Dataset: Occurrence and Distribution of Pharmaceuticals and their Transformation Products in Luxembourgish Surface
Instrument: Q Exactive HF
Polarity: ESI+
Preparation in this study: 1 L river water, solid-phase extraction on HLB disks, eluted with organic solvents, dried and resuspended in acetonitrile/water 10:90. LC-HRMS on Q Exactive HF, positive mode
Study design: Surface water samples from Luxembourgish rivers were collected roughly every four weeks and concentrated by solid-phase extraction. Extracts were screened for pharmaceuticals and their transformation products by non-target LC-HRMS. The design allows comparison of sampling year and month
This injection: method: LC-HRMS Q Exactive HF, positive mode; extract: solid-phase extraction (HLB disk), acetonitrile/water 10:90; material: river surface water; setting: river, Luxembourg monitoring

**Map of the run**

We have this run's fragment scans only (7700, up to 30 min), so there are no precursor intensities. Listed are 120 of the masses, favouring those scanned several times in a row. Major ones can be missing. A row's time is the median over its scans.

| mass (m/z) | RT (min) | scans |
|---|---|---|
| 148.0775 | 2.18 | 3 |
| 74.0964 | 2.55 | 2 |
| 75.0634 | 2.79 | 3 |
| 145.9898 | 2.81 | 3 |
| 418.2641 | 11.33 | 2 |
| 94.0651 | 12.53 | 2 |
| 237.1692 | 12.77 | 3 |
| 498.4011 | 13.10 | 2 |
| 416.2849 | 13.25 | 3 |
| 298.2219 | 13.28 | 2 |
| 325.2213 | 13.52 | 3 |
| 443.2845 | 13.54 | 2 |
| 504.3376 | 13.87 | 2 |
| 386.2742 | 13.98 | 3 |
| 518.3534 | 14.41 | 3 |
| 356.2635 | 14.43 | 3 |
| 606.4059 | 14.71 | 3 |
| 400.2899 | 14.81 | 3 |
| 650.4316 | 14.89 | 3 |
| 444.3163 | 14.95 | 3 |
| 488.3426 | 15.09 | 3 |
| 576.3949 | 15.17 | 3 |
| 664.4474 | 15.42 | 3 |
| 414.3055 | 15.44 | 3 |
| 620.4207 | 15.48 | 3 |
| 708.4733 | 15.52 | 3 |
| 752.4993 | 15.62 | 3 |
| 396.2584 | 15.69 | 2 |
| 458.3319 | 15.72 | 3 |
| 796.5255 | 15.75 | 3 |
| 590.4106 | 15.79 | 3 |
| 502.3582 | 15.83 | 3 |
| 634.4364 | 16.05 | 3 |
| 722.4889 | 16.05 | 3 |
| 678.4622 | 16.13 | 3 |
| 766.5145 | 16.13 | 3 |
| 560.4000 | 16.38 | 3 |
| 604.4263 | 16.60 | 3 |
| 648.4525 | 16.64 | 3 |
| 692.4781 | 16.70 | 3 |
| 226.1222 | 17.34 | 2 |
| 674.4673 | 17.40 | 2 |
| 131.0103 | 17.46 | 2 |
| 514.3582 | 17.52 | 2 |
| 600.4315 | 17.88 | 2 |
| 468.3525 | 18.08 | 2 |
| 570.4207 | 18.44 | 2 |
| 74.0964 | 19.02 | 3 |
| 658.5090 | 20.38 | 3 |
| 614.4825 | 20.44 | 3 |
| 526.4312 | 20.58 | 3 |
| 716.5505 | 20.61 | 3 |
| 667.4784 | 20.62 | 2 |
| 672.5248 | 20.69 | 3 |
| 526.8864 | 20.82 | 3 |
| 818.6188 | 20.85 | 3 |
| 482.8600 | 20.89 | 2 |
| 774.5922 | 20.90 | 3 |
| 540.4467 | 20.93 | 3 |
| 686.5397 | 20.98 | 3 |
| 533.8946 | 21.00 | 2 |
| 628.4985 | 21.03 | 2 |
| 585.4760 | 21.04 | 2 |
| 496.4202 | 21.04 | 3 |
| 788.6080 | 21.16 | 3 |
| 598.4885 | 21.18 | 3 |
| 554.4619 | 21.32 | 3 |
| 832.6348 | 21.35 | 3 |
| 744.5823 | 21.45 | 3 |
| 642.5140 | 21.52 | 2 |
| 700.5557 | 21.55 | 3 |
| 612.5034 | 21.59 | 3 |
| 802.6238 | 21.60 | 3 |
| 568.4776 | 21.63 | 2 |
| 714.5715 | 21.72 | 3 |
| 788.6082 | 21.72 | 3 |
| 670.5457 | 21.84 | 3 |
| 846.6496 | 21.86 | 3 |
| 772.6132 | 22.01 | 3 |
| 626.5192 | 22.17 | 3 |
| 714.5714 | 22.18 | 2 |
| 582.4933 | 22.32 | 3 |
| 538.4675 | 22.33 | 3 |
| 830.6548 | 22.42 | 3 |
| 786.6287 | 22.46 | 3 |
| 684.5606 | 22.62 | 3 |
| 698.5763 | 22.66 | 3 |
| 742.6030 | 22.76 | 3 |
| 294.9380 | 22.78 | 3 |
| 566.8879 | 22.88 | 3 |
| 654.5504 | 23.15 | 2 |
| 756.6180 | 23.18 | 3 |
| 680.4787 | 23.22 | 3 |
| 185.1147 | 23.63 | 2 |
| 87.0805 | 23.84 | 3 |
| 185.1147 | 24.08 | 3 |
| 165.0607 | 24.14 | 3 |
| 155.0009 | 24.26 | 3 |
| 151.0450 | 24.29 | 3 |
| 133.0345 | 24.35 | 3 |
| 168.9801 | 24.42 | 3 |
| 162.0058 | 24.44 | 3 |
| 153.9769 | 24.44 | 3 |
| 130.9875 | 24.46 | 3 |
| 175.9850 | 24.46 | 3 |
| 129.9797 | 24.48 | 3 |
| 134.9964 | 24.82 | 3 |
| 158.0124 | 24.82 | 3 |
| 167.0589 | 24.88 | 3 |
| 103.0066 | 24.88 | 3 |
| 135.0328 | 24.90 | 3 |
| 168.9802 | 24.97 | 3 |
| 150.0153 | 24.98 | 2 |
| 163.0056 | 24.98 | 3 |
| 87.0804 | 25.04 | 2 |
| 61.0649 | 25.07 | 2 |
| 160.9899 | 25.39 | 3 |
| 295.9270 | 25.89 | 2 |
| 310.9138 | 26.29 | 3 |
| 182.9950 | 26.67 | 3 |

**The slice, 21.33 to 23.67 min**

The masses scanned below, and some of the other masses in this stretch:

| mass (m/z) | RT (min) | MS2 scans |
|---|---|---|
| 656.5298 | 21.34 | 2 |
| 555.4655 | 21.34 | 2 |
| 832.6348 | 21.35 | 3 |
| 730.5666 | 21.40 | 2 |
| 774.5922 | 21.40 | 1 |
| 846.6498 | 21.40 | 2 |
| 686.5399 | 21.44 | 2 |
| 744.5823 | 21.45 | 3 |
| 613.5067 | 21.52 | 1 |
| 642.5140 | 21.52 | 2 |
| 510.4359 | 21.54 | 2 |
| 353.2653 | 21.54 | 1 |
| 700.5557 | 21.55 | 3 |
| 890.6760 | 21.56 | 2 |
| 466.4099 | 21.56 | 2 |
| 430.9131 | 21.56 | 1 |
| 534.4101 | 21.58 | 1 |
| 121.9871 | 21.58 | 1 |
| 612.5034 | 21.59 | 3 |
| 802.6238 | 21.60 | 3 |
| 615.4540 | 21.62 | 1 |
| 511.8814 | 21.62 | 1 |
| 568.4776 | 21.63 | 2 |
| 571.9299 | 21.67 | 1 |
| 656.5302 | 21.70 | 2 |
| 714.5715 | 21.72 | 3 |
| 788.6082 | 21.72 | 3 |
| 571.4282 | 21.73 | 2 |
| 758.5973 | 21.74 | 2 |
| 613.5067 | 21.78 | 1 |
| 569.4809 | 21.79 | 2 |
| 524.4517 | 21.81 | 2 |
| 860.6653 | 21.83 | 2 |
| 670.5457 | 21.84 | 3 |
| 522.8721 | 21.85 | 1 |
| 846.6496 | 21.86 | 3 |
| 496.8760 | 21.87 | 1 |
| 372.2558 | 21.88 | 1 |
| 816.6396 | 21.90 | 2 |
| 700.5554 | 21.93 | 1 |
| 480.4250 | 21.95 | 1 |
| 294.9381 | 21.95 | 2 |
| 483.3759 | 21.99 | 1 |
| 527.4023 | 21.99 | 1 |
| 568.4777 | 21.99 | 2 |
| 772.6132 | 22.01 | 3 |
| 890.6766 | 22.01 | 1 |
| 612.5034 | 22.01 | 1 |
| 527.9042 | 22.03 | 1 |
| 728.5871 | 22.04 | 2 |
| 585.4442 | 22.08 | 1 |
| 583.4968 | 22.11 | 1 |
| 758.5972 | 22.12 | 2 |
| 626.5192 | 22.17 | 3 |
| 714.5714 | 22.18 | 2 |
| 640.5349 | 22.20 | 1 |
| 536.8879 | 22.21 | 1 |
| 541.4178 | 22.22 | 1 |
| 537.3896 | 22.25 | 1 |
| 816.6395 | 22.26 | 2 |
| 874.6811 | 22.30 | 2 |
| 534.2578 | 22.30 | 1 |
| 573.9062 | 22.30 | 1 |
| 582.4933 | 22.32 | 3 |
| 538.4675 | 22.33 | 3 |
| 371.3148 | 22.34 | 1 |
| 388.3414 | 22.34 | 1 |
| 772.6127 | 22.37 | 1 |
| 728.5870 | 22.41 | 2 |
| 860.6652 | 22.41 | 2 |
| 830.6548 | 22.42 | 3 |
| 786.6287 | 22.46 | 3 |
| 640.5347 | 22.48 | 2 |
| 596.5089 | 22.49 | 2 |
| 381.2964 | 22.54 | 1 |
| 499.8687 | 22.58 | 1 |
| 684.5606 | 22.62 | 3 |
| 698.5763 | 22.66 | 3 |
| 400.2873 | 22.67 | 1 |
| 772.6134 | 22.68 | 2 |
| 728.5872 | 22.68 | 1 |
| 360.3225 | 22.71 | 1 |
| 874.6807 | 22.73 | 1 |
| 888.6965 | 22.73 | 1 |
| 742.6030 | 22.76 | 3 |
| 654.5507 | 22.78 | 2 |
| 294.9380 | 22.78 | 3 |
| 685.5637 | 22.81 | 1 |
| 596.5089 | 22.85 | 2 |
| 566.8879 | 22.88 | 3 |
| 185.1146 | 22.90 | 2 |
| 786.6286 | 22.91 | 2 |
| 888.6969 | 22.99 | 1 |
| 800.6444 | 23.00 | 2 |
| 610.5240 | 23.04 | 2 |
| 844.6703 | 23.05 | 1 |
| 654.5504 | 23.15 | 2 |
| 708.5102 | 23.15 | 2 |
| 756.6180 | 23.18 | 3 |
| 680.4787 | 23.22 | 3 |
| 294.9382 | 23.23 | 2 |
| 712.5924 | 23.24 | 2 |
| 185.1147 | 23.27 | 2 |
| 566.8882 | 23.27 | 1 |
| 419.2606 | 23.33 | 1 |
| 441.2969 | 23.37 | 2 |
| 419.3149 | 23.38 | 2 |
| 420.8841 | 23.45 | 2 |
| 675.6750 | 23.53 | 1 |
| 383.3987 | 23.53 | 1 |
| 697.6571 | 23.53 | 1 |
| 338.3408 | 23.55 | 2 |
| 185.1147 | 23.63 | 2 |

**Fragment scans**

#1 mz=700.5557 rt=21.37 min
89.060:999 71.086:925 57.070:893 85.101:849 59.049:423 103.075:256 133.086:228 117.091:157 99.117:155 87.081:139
C36H78NO11+; most likely C36H74O11 as [M+NH4]+. No structure assigned. Likely class: Organooxygen compounds.
Annotated peaks:
  m/z 57.070 C4H9+
  m/z 59.049 C3H7O+
  m/z 71.086 C5H11+
  m/z 85.101 C6H13+
  m/z 87.081 C5H11O+
  m/z 89.060 C4H9O2+
  m/z 99.117 C7H15+
  m/z 103.075 C5H11O2+
  m/z 117.091 C6H13O2+
  m/z 133.086 C6H13O3+

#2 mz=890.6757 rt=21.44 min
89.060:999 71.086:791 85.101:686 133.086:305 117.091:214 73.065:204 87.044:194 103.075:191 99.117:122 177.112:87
[M+NH4]+ of C45H92O15; a weak lead is CCCCCCCCCCCCCCCCCOCCOCCOCCOCCOCCOCCOCCOCCOCCOCCOCCOCCOCCOCCO or something close to it. Likely class: Organooxygen compounds.
Annotated peaks:
  m/z 71.086 C5H11+
  m/z 73.065 C4H9O+
  m/z 85.101 C6H13+
  m/z 87.044 C4H7O2+
  m/z 89.060 C4H9O2+
  m/z 99.117 C7H15+
  m/z 103.075 C5H11O2+
  m/z 117.091 C6H13O2+
  m/z 133.086 C6H13O3+
  m/z 177.112 C8H17O4+

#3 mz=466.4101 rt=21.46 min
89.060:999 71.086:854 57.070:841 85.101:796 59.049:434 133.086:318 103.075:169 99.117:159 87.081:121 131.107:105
[M+NH4]+ of C25H52O6; a weak lead is CCCCCCCCCCCCCCCOCCOCCOCCOCCOCCO or something close to it. Likely class: Organooxygen compounds.
Annotated peaks:
  m/z 57.070 C4H9+
  m/z 59.049 C3H7O+
  m/z 71.086 C5H11+
  m/z 85.101 C6H13+
  m/z 87.081 C5H11O+
  m/z 99.117 C7H15+
  m/z 103.075 C5H11O2+
  m/z 131.107 C7H15O2+
Chance of each structure for C25H52O6 [M+NH4]+:
  CCCCCCCCCCCCCCCOCCOCCOCCOCCOCCO (0.13)
  CCCCCCCCCCCCCOCC(C)OCC(C)OCCOCCOCCO (0.05)
  something else (0.82)

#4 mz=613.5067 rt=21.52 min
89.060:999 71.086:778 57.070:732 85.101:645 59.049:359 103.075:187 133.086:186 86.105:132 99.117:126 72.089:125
Low-mass fragments fit 103.075 C5H11O2+, 99.117 C7H15+, 89.060 C4H9O2+, 85.101 C6H13+, 71.086 C5H11+, 59.049 C3H7O+, 57.070 C4H9+. Possible markers: 89.060 (polyethylene glycol unit).

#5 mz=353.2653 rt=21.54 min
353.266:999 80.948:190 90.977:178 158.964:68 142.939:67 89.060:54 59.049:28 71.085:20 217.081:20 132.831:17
Low-mass fragments fit 89.060 C4H9O2+, 71.085 C5H11+, 59.049 C3H7O+. Possible markers: 89.060 (polyethylene glycol unit).

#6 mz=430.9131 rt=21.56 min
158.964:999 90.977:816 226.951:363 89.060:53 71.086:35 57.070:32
Reads as salt cluster ion.

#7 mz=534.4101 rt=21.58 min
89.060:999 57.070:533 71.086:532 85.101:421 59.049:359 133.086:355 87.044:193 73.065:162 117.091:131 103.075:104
Low-mass fragments fit 117.091 C6H13O2+, 103.075 C5H11O2+, 89.060 C4H9O2+, 87.044 C4H7O2+, 85.101 C6H13+, 73.065 C4H9O+, 71.086 C5H11+, 59.049 C3H7O+, 57.070 C4H9+. Possible markers: 89.060 (polyethylene glycol unit).

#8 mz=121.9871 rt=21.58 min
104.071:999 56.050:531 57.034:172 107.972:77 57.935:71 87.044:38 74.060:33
Reads as inorganic or metal-containing ion. This scan alone may not settle the call.

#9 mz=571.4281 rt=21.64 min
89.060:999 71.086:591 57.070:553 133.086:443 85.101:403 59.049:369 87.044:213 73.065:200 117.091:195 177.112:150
Low-mass fragments fit 117.091 C6H13O2+, 89.060 C4H9O2+, 87.044 C4H7O2+, 85.101 C6H13+, 73.065 C4H9O+, 71.086 C5H11+, 59.049 C3H7O+, 57.070 C4H9+. Possible markers: 89.060 (polyethylene glycol unit).

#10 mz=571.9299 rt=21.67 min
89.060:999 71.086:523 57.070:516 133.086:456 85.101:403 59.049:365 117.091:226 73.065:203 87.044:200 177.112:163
Low-mass fragments fit 133.086 C6H13O3+, 89.060 C4H9O2+, 87.044 C4H7O2+, 85.101 C6H13+, 73.065 C4H9O+, 71.086 C5H11+, 59.049 C3H7O+, 57.070 C4H9+. Possible markers: 133.086 (polyethylene glycol unit), 89.060 (polyethylene glycol unit).

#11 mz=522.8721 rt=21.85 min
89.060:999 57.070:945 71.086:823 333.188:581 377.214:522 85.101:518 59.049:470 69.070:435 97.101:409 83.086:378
Low-mass fragments fit 97.101 C7H13+, 89.060 C4H9O2+, 85.101 C6H13+, 83.086 C6H11+, 71.086 C5H11+, 69.070 C5H9+, 59.049 C3H7O+, 57.070 C4H9+. Possible markers: 89.060 (polyethylene glycol unit).

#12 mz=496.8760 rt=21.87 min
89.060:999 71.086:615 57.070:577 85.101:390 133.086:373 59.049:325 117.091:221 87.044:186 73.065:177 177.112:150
Low-mass fragments fit 133.086 C6H13O3+, 89.060 C4H9O2+, 87.044 C4H7O2+, 85.101 C6H13+, 73.065 C4H9O+, 71.086 C5H11+, 59.049 C3H7O+, 57.070 C4H9+. Possible markers: 133.086 (polyethylene glycol unit), 89.060 (polyethylene glycol unit).

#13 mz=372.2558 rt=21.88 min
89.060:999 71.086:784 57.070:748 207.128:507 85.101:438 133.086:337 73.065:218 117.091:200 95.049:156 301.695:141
Low-mass fragments fit 117.091 C6H13O2+, 95.049 C6H7O+, 89.060 C4H9O2+, 85.101 C6H13+, 71.086 C5H11+, 57.070 C4H9+. Possible markers: 89.060 (polyethylene glycol unit).

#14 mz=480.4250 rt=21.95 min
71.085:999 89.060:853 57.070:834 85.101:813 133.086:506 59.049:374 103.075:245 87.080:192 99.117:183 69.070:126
[M+NH4]+ of C26H54O6; a weak lead is CCCCCCCCCCCCCOCC(C)OCC(C)OCC(C)OCCOCCO or something close to it. Likely class: Organooxygen compounds.
Annotated peaks:
  m/z 57.070 C4H9+
  m/z 59.049 C3H7O+
  m/z 69.070 C5H9+
  m/z 71.085 C5H11+
  m/z 85.101 C6H13+
  m/z 87.080 C5H11O+
  m/z 99.117 C7H15+
  m/z 103.075 C5H11O2+
Chance of each structure for C26H54O6 [M+NH4]+:
  CCCCCCCCCCCCCOCC(C)OCC(C)OCC(C)OCCOCCO (0.35)
  CCCCCCCCCCCCCCOCC(C)OCC(C)OCCOCCOCCO (0.05)
  something else (0.60)

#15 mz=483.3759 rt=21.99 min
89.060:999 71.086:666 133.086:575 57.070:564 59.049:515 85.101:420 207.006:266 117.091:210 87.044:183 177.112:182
Low-mass fragments fit 89.060 C4H9O2+, 87.044 C4H7O2+, 85.101 C6H13+, 71.086 C5H11+, 59.049 C3H7O+, 57.070 C4H9+. Possible markers: 89.060 (polyethylene glycol unit).

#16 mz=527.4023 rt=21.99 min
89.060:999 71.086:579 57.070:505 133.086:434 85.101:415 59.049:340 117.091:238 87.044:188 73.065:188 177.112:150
Low-mass fragments fit 117.091 C6H13O2+, 89.060 C4H9O2+, 87.044 C4H7O2+, 85.101 C6H13+, 71.086 C5H11+, 59.049 C3H7O+, 57.070 C4H9+. Possible markers: 89.060 (polyethylene glycol unit).

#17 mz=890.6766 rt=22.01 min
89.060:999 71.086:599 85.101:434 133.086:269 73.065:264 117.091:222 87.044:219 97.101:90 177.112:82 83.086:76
[M+NH4]+ of C45H92O15; a weak lead is CCCCCCCCCCCCCCCCCOCCOCCOCCOCCOCCOCCOCCOCCOCCOCCOCCOCCOCCOCCO or something close to it. Likely class: Organooxygen compounds.
Annotated peaks:
  m/z 71.086 C5H11+
  m/z 73.065 C4H9O+
  m/z 83.086 C6H11+
  m/z 85.101 C6H13+
  m/z 87.044 C4H7O2+
  m/z 89.060 C4H9O2+
  m/z 97.101 C7H13+
  m/z 117.091 C6H13O2+
  m/z 133.086 C6H13O3+
  m/z 177.112 C8H17O4+

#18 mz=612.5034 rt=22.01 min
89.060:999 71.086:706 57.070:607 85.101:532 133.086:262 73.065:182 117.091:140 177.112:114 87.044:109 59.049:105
[M+NH4]+ of C32H66O9; a weak lead is CCCCCCCCCCCCOCCOCCOCCOCCOCCOCCOCCOCCOCCCC or something close to it. Likely class: Organooxygen compounds.
Annotated peaks:
  m/z 57.070 C4H9+
  m/z 59.049 C3H7O+
  m/z 71.086 C5H11+
  m/z 73.065 C4H9O+
  m/z 85.101 C6H13+
  m/z 87.044 C4H7O2+
  m/z 117.091 C6H13O2+

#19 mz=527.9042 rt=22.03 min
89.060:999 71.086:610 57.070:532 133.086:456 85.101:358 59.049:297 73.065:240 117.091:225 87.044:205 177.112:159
Low-mass fragments fit 117.091 C6H13O2+, 89.060 C4H9O2+, 87.044 C4H7O2+, 85.101 C6H13+, 73.065 C4H9O+, 71.086 C5H11+, 59.049 C3H7O+, 57.070 C4H9+. Possible markers: 89.060 (polyethylene glycol unit).

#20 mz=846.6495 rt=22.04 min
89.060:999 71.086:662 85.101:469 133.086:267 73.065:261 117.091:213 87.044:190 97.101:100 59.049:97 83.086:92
C43H92NO14+; most likely C43H88O14 as [M+NH4]+. No structure assigned. Likely class: Organooxygen compounds.
Annotated peaks:
  m/z 59.049 C3H7O+
  m/z 71.086 C5H11+
  m/z 73.065 C4H9O+
  m/z 83.086 C6H11+
  m/z 85.101 C6H13+
  m/z 87.044 C4H7O2+
  m/z 89.060 C4H9O2+
  m/z 97.101 C7H13+
  m/z 117.091 C6H13O2+
  m/z 133.086 C6H13O3+
Chance of each structure for C43H88O14 [M+NH4]+:
  CCCCCCCCCCCCOCC(C)OCC(C)OCC(C)OCC(C)OCC(C)OCCOCCOCCOCCOCCOCCOCCOCCO (in silico) (0.14)
  something else (0.86)

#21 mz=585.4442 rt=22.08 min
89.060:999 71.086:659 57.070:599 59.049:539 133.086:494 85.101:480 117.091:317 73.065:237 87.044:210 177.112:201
Low-mass fragments fit 133.086 C6H13O3+, 89.060 C4H9O2+, 87.044 C4H7O2+, 85.101 C6H13+, 73.065 C4H9O+, 71.086 C5H11+, 59.049 C3H7O+, 57.070 C4H9+. Possible markers: 133.086 (polyethylene glycol unit), 89.060 (polyethylene glycol unit).

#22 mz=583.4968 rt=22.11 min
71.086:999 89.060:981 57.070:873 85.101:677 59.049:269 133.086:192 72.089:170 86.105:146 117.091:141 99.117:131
C31H68NO8+; most likely C31H64O8 as [M+NH4]+. No structure assigned. Likely class: Organooxygen compounds. What was isolated is the M+1 isotope of that ion.

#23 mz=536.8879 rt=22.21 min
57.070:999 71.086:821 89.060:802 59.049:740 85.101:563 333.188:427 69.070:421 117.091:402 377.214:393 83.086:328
Low-mass fragments fit 89.060 C4H9O2+, 85.101 C6H13+, 83.086 C6H11+, 71.086 C5H11+, 69.070 C5H9+, 59.049 C3H7O+, 57.070 C4H9+. Possible markers: 89.060 (polyethylene glycol unit).

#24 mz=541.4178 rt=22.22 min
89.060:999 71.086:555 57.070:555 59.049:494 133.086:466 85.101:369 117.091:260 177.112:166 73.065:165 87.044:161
Low-mass fragments fit 133.086 C6H13O3+, 117.091 C6H13O2+, 89.060 C4H9O2+, 87.044 C4H7O2+, 85.101 C6H13+, 73.065 C4H9O+, 71.086 C5H11+, 59.049 C3H7O+, 57.070 C4H9+. Possible markers: 133.086 (polyethylene glycol unit), 89.060 (polyethylene glycol unit).

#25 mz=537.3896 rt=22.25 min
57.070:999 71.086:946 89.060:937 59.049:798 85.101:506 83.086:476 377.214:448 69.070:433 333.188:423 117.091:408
Low-mass fragments fit 89.060 C4H9O2+, 85.101 C6H13+, 83.086 C6H11+, 71.086 C5H11+, 69.070 C5H9+, 59.049 C3H7O+, 57.070 C4H9+. Possible markers: 89.060 (polyethylene glycol unit). Formula candidates: C30H53N2O6+ 0.38.

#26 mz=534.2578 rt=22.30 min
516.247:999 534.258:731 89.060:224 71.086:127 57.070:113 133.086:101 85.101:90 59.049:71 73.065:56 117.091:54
Neutral losses: H2O to 516.247. Formula candidates: C21H46NO10P2+ 0.64; C28H37N3NaO6+ 0.21. Top candidate: [M+H]+ of C21H45NO10P2. Under C21H46NO10P2+: assigned product ions: 516.247 C21H44NO9P2+, 133.086 C6H13O3+, 117.091 C6H13O2+, 89.060 C4H9O2+, 85.101 C6H13+, 73.065 C4H9O+, 71.086 C5H11+, 59.049 C3H7O+, 57.070 C4H9+.

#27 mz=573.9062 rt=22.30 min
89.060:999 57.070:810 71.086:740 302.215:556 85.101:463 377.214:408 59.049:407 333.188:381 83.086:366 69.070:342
Low-mass fragments fit 89.060 C4H9O2+, 85.101 C6H13+, 83.086 C6H11+, 71.086 C5H11+, 69.070 C5H9+, 59.049 C3H7O+, 57.070 C4H9+. Possible markers: 89.060 (polyethylene glycol unit).

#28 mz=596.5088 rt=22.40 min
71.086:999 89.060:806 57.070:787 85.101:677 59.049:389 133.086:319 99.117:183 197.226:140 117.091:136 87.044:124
C32H70NO8+; most likely C32H66O8 as [M+NH4]+. No structure assigned. Likely class: Organooxygen compounds.
Annotated peaks:
  m/z 57.070 C4H9+
  m/z 59.049 C3H7O+
  m/z 71.086 C5H11+
  m/z 85.101 C6H13+
  m/z 87.044 C4H7O2+
  m/z 99.117 C7H15+
  m/z 117.091 C6H13O2+
  m/z 197.226 C14H29+
Chance of each structure for C32H66O8 [M+NH4]+:
  CCCCCCCCCCCCCCCCCCOCCOCCOCCOCCOCCOCCOCCO (0.49)
  something else (0.51)

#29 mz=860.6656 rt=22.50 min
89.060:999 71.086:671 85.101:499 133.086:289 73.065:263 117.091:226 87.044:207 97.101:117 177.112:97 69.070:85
[M+NH4]+ of C44H90O14; a weak lead is CCCCCCCCCCCCCCCCCCOCCOCCOCCOCCOCCOCCOCCOCCOCCOCCOCCOCCOCCO or something close to it.
Annotated peaks:
  m/z 69.070 C5H9+
  m/z 71.086 C5H11+
  m/z 73.065 C4H9O+
  m/z 85.101 C6H13+
  m/z 87.044 C4H7O2+
  m/z 89.060 C4H9O2+
  m/z 97.101 C7H13+
  m/z 117.091 C6H13O2+
  m/z 133.086 C6H13O3+
  m/z 177.112 C8H17O4+
Chance of each structure for C44H90O14 [M+NH4]+:
  CCCCCCCCCCCCCCCCCCOCCOCCOCCOCCOCCOCCOCCOCCOCCOCCOCCOCCOCCO (0.50)
  something else (0.50)

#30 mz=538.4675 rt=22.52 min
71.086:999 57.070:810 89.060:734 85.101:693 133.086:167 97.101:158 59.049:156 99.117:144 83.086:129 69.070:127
C29H64NO7+; most likely C29H60O7 as [M+NH4]+. No structure assigned. Likely class: Organooxygen compounds.
Annotated peaks:
  m/z 57.070 C4H9+
  m/z 59.049 C3H7O+
  m/z 69.070 C5H9+
  m/z 71.086 C5H11+
  m/z 83.086 C6H11+
  m/z 85.101 C6H13+
  m/z 97.101 C7H13+
  m/z 99.117 C7H15+
Chance of each structure for C29H60O7 [M+NH4]+:
  CCCCCCCCCCCCCCCOCC(C)OCC(C)OCCOCCOCCOCCO (0.07)
  CCCCCCCCCCCCCCCCCOCCOCCOCCOCCOCCOCCO (0.06)
  something else (0.87)

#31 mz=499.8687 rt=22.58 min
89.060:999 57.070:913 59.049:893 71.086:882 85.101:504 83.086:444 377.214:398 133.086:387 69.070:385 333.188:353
Low-mass fragments fit 89.060 C4H9O2+, 85.101 C6H13+, 83.086 C6H11+, 71.086 C5H11+, 69.070 C5H9+, 59.049 C3H7O+, 57.070 C4H9+. Possible markers: 89.060 (polyethylene glycol unit).

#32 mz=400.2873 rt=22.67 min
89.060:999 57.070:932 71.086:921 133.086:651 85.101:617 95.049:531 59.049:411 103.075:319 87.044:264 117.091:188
Low-mass fragments fit 89.060 C4H9O2+, 87.044 C4H7O2+, 85.101 C6H13+, 71.086 C5H11+, 59.049 C3H7O+, 57.070 C4H9+. Possible markers: 89.060 (polyethylene glycol unit).

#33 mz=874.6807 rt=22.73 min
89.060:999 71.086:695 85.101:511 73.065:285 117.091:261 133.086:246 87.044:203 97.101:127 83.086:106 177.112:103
Tentative composition C45H96NO14+.
Annotated peaks:
  m/z 71.086 C5H11+
  m/z 73.065 C4H9O+
  m/z 83.086 C6H11+
  m/z 85.101 C6H13+
  m/z 87.044 C4H7O2+
  m/z 89.060 C4H9O2+
  m/z 97.101 C7H13+
  m/z 117.091 C6H13O2+
  m/z 133.086 C6H13O3+
  m/z 177.112 C8H17O4+

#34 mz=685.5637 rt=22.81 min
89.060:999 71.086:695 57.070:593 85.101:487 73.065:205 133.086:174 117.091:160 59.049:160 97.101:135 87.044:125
[M+NH4]+ of C36H74O10; a weak lead is CCCCCCCCCCCCCCCCOCC(C)OCC(C)OCCOCCOCCOCCOCCOCCOCCO or something close to it. Likely class: Organooxygen compounds. What was isolated is the M+1 isotope of that ion.

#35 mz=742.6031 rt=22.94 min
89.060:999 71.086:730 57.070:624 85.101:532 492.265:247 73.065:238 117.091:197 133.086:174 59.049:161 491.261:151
C39H84NO11+; most likely C39H80O11 as [M+NH4]+. No structure assigned. Likely class: Organooxygen compounds.
Annotated peaks:
  m/z 57.070 C4H9+
  m/z 59.049 C3H7O+
  m/z 71.086 C5H11+
  m/z 73.065 C4H9O+
  m/z 85.101 C6H13+
  m/z 117.091 C6H13O2+
Chance of each structure for C39H80O11 [M+NH4]+:
  CCCCCCCCCCCCOCCOCCOCCOCCOCCOCCOCCOCCOCCOCCOCCCCCCC (0.05)
  CCCCCCCCCCCCOCCOCCOCCOCC(C)OCC(C)OCC(C)OCC(C)OCC(C)OCC(C)OCC(C)O (in silico) (0.05)
  CCCCCCCCCCCCOCC(C)OCC(C)OCC(C)OCC(C)OCC(C)OCC(C)OCC(C)OCCOCCOCCO (in silico) (0.03)
  something else (0.87)

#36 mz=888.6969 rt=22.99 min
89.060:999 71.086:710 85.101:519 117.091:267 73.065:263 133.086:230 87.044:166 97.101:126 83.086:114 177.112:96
Tentative composition C46H98NO14+. Likely class: Organooxygen compounds.
Annotated peaks:
  m/z 71.086 C5H11+
  m/z 73.065 C4H9O+
  m/z 83.086 C6H11+
  m/z 85.101 C6H13+
  m/z 87.044 C4H7O2+
  m/z 89.060 C4H9O2+
  m/z 97.101 C7H13+
  m/z 117.091 C6H13O2+
  m/z 133.086 C6H13O3+
  m/z 177.112 C8H17O4+

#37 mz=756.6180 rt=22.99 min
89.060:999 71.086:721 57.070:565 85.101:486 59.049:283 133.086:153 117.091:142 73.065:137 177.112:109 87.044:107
[M+NH4]+ of C40H82O11; a weak lead is CCCCCCCCCCCCCCCOCC(C)OCC(C)OCC(C)OCC(C)OCC(C)OCCOCCOCCOCCOCCO or something close to it. Likely class: Organooxygen compounds.
Annotated peaks:
  m/z 57.070 C4H9+
  m/z 59.049 C3H7O+
  m/z 71.086 C5H11+
  m/z 73.065 C4H9O+
  m/z 85.101 C6H13+
  m/z 87.044 C4H7O2+
  m/z 117.091 C6H13O2+

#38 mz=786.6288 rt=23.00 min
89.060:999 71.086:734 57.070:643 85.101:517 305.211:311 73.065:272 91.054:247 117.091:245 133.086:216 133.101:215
C41H88NO12+; most likely C41H84O12 as [M+NH4]+. No structure assigned. Likely class: Organooxygen compounds.
Annotated peaks:
  m/z 57.070 C4H9+
  m/z 71.086 C5H11+
  m/z 73.065 C4H9O+
  m/z 85.101 C6H13+
  m/z 91.054 C7H7+
  m/z 117.091 C6H13O2+
  m/z 133.101 C10H13+
  m/z 305.211 C19H29O3+
Chance of each structure for C41H84O12 [M+NH4]+:
  CCCCCCCCCCCCOCC(C)OCC(C)OCC(C)OCC(C)OCC(C)OCC(C)OCC(C)OCCOCCOCCOCCO (in silico) (0.09)
  CCCCCCCCCCCCCCOCC(C)OCC(C)OCC(C)OCC(C)OCC(C)OCCOCCOCCOCCOCCOCCO (0.07)
  CCCCCCCCCCCCCOCC(C)OCC(C)OCC(C)OCC(C)OCC(C)OCC(C)OCCOCCOCCOCCOCCO (0.07)
  something else (0.77)

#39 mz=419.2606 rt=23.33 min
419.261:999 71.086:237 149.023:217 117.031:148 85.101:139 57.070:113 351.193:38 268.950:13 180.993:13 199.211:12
Low-mass fragments fit 85.101 C6H13+, 71.086 C5H11+, 57.070 C4H9+. Formula candidates: C19H40NaO8+ 0.09.

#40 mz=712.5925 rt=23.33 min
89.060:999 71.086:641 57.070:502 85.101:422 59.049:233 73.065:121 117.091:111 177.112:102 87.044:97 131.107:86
C38H82NO10+; most likely C38H78O10 as [M+NH4]+. No structure assigned. Likely class: Organooxygen compounds.
Annotated peaks:
  m/z 57.070 C4H9+
  m/z 59.049 C3H7O+
  m/z 71.086 C5H11+
  m/z 73.065 C4H9O+
  m/z 85.101 C6H13+
  m/z 87.044 C4H7O2+
  m/z 117.091 C6H13O2+
  m/z 131.107 C7H15O2+
Chance of each structure for C38H78O10 [M+NH4]+:
  CCCCCCCCCCCCCCOCC(C)OCC(C)OCC(C)OCC(C)OCC(C)OCC(C)OCCOCCOCCO (0.15)
  something else (0.85)

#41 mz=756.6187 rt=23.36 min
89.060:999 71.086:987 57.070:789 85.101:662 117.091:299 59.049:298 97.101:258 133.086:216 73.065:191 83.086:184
[M+NH4]+ of C40H82O11; a weak lead is CCCCCCCCCCCCCCCOCC(C)OCC(C)OCC(C)OCC(C)OCC(C)OCCOCCOCCOCCOCCO or something close to it. Likely class: Organooxygen compounds.
Annotated peaks:
  m/z 57.070 C4H9+
  m/z 59.049 C3H7O+
  m/z 71.086 C5H11+
  m/z 73.065 C4H9O+
  m/z 83.086 C6H11+
  m/z 85.101 C6H13+
  m/z 97.101 C7H13+
  m/z 117.091 C6H13O2+

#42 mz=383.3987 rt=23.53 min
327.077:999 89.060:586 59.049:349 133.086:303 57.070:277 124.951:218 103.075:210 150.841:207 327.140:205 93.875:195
Low-mass fragments fit 133.086 C6H13O3+, 103.075 C5H11O2+, 89.060 C4H9O2+, 59.049 C3H7O+, 57.070 C4H9+. Possible markers: 133.086 (polyethylene glycol unit), 89.060 (polyethylene glycol unit).

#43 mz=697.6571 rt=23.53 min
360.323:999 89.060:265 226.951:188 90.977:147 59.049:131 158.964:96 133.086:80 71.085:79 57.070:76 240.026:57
Ion formula C44H86N2NaO2+; adduct and structure open. Another ion of the same compound would help confirm this.
Annotated peaks:
  m/z 57.070 C4H9+
  m/z 59.049 C3H7O+
  m/z 71.085 C5H11+
  m/z 360.323 C22H43NNaO+

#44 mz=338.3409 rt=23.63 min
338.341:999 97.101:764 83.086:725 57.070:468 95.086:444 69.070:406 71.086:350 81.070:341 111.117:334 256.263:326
[M+H]+ of FA 22:1 amide, C22H43NO; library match, given at the level the spectrum supports. Compound class: fatty acid amide.
Annotated peaks:
  m/z 57.070 C4H9+
  m/z 69.070 C5H9+
  m/z 71.086 C5H11+
  m/z 81.070 C6H9+
  m/z 83.086 C6H11+
  m/z 95.086 C7H11+
  m/z 97.101 C7H13+
  m/z 111.117 C8H15+
  m/z 338.341 precursor

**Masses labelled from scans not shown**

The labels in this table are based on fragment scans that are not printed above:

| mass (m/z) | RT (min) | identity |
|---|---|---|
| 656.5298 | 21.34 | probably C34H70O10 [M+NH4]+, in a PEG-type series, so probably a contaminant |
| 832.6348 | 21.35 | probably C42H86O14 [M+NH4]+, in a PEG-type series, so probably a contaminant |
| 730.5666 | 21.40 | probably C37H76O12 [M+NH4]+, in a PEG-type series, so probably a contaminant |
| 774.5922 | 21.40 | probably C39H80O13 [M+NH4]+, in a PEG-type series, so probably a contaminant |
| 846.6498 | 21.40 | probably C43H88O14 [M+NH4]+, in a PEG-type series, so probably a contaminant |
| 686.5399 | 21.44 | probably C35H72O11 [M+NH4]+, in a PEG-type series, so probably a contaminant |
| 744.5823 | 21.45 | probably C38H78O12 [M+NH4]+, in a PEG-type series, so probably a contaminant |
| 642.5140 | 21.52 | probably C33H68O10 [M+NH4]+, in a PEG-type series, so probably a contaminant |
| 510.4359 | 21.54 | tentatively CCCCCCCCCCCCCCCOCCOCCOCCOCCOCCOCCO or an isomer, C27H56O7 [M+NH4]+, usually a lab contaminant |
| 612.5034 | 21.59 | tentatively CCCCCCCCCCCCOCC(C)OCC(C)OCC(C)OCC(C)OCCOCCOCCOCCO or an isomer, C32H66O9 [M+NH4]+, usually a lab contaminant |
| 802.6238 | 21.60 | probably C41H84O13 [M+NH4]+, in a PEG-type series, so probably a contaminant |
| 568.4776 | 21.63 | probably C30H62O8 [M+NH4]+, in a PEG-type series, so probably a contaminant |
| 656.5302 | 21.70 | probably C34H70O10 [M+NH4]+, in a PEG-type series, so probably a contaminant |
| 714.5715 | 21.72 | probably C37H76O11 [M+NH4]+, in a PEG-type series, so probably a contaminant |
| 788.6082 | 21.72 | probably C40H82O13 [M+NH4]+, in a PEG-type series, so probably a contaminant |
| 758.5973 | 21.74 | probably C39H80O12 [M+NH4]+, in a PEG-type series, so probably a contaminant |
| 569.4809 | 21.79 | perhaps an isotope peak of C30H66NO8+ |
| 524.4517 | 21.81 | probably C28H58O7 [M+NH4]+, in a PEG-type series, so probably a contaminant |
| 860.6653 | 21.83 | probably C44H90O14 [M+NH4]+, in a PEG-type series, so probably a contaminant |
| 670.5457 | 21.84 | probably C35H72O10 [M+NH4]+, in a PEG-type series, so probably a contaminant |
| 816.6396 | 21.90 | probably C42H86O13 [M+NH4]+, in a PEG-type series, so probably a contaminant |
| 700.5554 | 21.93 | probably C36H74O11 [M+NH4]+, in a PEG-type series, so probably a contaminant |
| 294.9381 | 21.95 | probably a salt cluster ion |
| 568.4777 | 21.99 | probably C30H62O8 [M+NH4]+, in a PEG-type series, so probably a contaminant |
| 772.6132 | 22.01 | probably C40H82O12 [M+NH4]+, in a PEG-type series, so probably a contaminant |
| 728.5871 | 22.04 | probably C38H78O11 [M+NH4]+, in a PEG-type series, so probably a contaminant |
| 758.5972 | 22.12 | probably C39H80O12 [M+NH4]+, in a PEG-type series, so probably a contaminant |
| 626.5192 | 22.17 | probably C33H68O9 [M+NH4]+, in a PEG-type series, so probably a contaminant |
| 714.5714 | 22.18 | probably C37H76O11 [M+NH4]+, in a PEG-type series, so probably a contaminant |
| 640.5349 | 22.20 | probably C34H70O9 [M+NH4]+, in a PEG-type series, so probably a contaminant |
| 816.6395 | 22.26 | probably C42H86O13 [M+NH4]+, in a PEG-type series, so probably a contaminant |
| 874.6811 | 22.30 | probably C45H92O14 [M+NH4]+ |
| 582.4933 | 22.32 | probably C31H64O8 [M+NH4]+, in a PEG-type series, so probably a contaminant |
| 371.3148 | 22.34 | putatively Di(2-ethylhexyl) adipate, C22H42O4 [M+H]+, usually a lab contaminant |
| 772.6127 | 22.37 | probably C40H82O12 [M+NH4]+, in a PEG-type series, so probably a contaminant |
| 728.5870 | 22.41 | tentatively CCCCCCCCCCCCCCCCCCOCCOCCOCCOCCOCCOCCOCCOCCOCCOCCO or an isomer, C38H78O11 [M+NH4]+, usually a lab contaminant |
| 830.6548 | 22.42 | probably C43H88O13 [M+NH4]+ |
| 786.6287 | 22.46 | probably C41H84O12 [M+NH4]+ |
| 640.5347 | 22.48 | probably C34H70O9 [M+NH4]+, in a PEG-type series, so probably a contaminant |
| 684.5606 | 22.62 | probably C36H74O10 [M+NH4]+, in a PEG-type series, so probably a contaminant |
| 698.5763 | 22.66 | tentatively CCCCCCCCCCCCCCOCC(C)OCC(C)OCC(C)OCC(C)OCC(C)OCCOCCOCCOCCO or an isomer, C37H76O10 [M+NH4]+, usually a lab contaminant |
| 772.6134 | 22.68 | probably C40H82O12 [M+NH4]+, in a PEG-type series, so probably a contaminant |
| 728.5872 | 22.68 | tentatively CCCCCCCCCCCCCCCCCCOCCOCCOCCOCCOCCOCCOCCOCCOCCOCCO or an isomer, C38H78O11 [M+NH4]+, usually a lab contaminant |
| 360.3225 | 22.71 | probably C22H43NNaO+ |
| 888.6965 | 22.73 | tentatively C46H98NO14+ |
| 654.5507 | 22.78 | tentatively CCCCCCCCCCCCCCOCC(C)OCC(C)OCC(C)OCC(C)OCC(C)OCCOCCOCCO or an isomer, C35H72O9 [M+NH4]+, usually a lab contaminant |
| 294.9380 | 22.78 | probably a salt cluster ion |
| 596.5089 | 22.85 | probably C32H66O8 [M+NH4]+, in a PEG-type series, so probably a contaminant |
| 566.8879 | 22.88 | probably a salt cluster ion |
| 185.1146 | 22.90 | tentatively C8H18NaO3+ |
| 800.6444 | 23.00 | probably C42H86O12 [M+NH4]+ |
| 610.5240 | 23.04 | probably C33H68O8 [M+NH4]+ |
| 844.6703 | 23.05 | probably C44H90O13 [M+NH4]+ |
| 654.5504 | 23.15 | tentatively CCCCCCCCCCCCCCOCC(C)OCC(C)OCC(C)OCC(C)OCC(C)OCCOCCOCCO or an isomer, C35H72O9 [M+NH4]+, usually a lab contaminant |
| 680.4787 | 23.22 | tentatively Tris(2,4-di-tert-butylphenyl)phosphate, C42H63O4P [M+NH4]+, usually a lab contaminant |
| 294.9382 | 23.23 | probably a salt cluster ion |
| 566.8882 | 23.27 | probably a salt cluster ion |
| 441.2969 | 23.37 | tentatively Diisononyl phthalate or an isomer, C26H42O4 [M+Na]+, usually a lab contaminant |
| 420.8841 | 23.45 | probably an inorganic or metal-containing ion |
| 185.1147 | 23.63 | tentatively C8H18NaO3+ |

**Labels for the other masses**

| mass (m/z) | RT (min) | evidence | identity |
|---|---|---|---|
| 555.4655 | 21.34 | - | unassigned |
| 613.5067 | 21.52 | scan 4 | unassigned |
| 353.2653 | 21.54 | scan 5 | unassigned |
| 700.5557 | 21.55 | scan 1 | probably C36H74O11 [M+NH4]+, in a PEG-type series, so probably a contaminant |
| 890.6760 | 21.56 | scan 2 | tentatively CCCCCCCCCCCCCCCCCOCCOCCOCCOCCOCCOCCOCCOCCOCCOCCOCCOCCOCCOCCO or an isomer, C45H92O15 [M+NH4]+, usually a lab contaminant |
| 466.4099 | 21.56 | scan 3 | tentatively CCCCCCCCCCCCCCCOCCOCCOCCOCCOCCO or an isomer, C25H52O6 [M+NH4]+, usually a lab contaminant |
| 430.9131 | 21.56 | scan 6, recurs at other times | probably a salt cluster ion (perhaps background, or a peak's tail) |
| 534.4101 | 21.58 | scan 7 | unassigned |
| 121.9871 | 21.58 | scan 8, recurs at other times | probably an inorganic or metal-containing ion (perhaps background, or a peak's tail) |
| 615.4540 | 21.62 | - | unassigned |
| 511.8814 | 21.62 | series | probably a PEG-type polymer or detergent, one of a series 44.026 Da apart in neutral mass |
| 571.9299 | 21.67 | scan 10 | unassigned |
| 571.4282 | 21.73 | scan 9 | unassigned |
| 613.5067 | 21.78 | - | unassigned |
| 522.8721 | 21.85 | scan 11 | unassigned |
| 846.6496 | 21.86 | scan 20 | probably C43H88O14 [M+NH4]+, in a PEG-type series, so probably a contaminant |
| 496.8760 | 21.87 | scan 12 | unassigned |
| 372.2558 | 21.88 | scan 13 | unassigned |
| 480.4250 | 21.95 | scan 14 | tentatively CCCCCCCCCCCCCOCC(C)OCC(C)OCC(C)OCCOCCO or an isomer, C26H54O6 [M+NH4]+, usually a lab contaminant |
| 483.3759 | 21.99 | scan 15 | unassigned |
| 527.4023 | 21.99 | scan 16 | unassigned |
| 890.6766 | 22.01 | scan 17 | tentatively CCCCCCCCCCCCCCCCCOCCOCCOCCOCCOCCOCCOCCOCCOCCOCCOCCOCCOCCOCCO or an isomer, C45H92O15 [M+NH4]+, usually a lab contaminant |
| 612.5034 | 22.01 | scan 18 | tentatively CCCCCCCCCCCCOCCOCCOCCOCCOCCOCCOCCOCCOCCCC or an isomer, C32H66O9 [M+NH4]+, usually a lab contaminant |
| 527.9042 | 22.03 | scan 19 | unassigned |
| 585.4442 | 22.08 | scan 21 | unassigned |
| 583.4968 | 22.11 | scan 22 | perhaps an isotope peak of C31H68NO8+ |
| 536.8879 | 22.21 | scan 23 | unassigned |
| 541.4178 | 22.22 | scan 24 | unassigned |
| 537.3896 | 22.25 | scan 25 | unassigned |
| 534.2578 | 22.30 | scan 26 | unassigned |
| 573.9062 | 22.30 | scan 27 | unassigned |
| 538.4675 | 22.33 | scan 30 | probably C29H60O7 [M+NH4]+, in a PEG-type series, so probably a contaminant |
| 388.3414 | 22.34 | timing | probably [M+NH4]+ of the molecule that gives 371.3148 (putatively Di(2-ethylhexyl) adipate), usually a lab contaminant |
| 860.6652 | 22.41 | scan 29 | tentatively CCCCCCCCCCCCCCCCCCOCCOCCOCCOCCOCCOCCOCCOCCOCCOCCOCCOCCOCCO or an isomer, C44H90O14 [M+NH4]+, usually a lab contaminant |
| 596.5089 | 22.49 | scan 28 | probably C32H66O8 [M+NH4]+, in a PEG-type series, so probably a contaminant |
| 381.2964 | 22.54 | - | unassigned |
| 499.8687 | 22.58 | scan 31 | unassigned |
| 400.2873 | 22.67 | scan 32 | unassigned |
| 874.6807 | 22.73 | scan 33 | tentatively C45H96NO14+ |
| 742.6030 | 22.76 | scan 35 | probably C39H80O11 [M+NH4]+ |
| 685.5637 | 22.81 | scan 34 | perhaps an isotope peak of C36H78NO10+ |
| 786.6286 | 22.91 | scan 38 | probably C41H84O12 [M+NH4]+ |
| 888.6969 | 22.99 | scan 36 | tentatively C46H98NO14+ |
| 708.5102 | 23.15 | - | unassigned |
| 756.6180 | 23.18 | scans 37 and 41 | tentatively CCCCCCCCCCCCCCCOCC(C)OCC(C)OCC(C)OCC(C)OCC(C)OCCOCCOCCOCCOCCO or an isomer, C40H82O11 [M+NH4]+, usually a lab contaminant |
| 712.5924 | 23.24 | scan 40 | probably C38H78O10 [M+NH4]+ |
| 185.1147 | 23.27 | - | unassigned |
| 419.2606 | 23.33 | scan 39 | unassigned |
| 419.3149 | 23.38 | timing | probably [M+H]+ of the molecule that gives 441.2969 (tentatively Diisononyl phthalate or an isomer), usually a lab contaminant |
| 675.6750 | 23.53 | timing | probably [2M+H]+ of the molecule that gives 338.3408 (putatively FA 22:1 amide), usually a lab contaminant |
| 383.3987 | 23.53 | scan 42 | unassigned |
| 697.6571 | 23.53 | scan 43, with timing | probably [2M+Na]+ of the molecule that gives 338.3408 (putatively FA 22:1 amide), usually a lab contaminant |
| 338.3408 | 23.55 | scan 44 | putatively FA 22:1 amide, C22H43NO [M+H]+, usually a lab contaminant |

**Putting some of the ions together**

- At 22.34 min, 2 masses probably come from one molecule, putatively Di(2-ethylhexyl) adipate (C22H42O4), usually a lab contaminant: 371.3148 [M+H]+ and 388.3414 [M+NH4]+.
- At 23.37 min, 2 masses probably come from one molecule, tentatively Diisononyl phthalate or an isomer (C26H42O4), usually a lab contaminant: 441.2969 [M+Na]+ and 419.3149 [M+H]+.
- At 23.55 min, 3 masses probably come from one molecule, putatively FA 22:1 amide (C22H43NO), usually a lab contaminant: 338.3408 [M+H]+, 675.6750 [2M+H]+ and 697.6571 [2M+Na]+.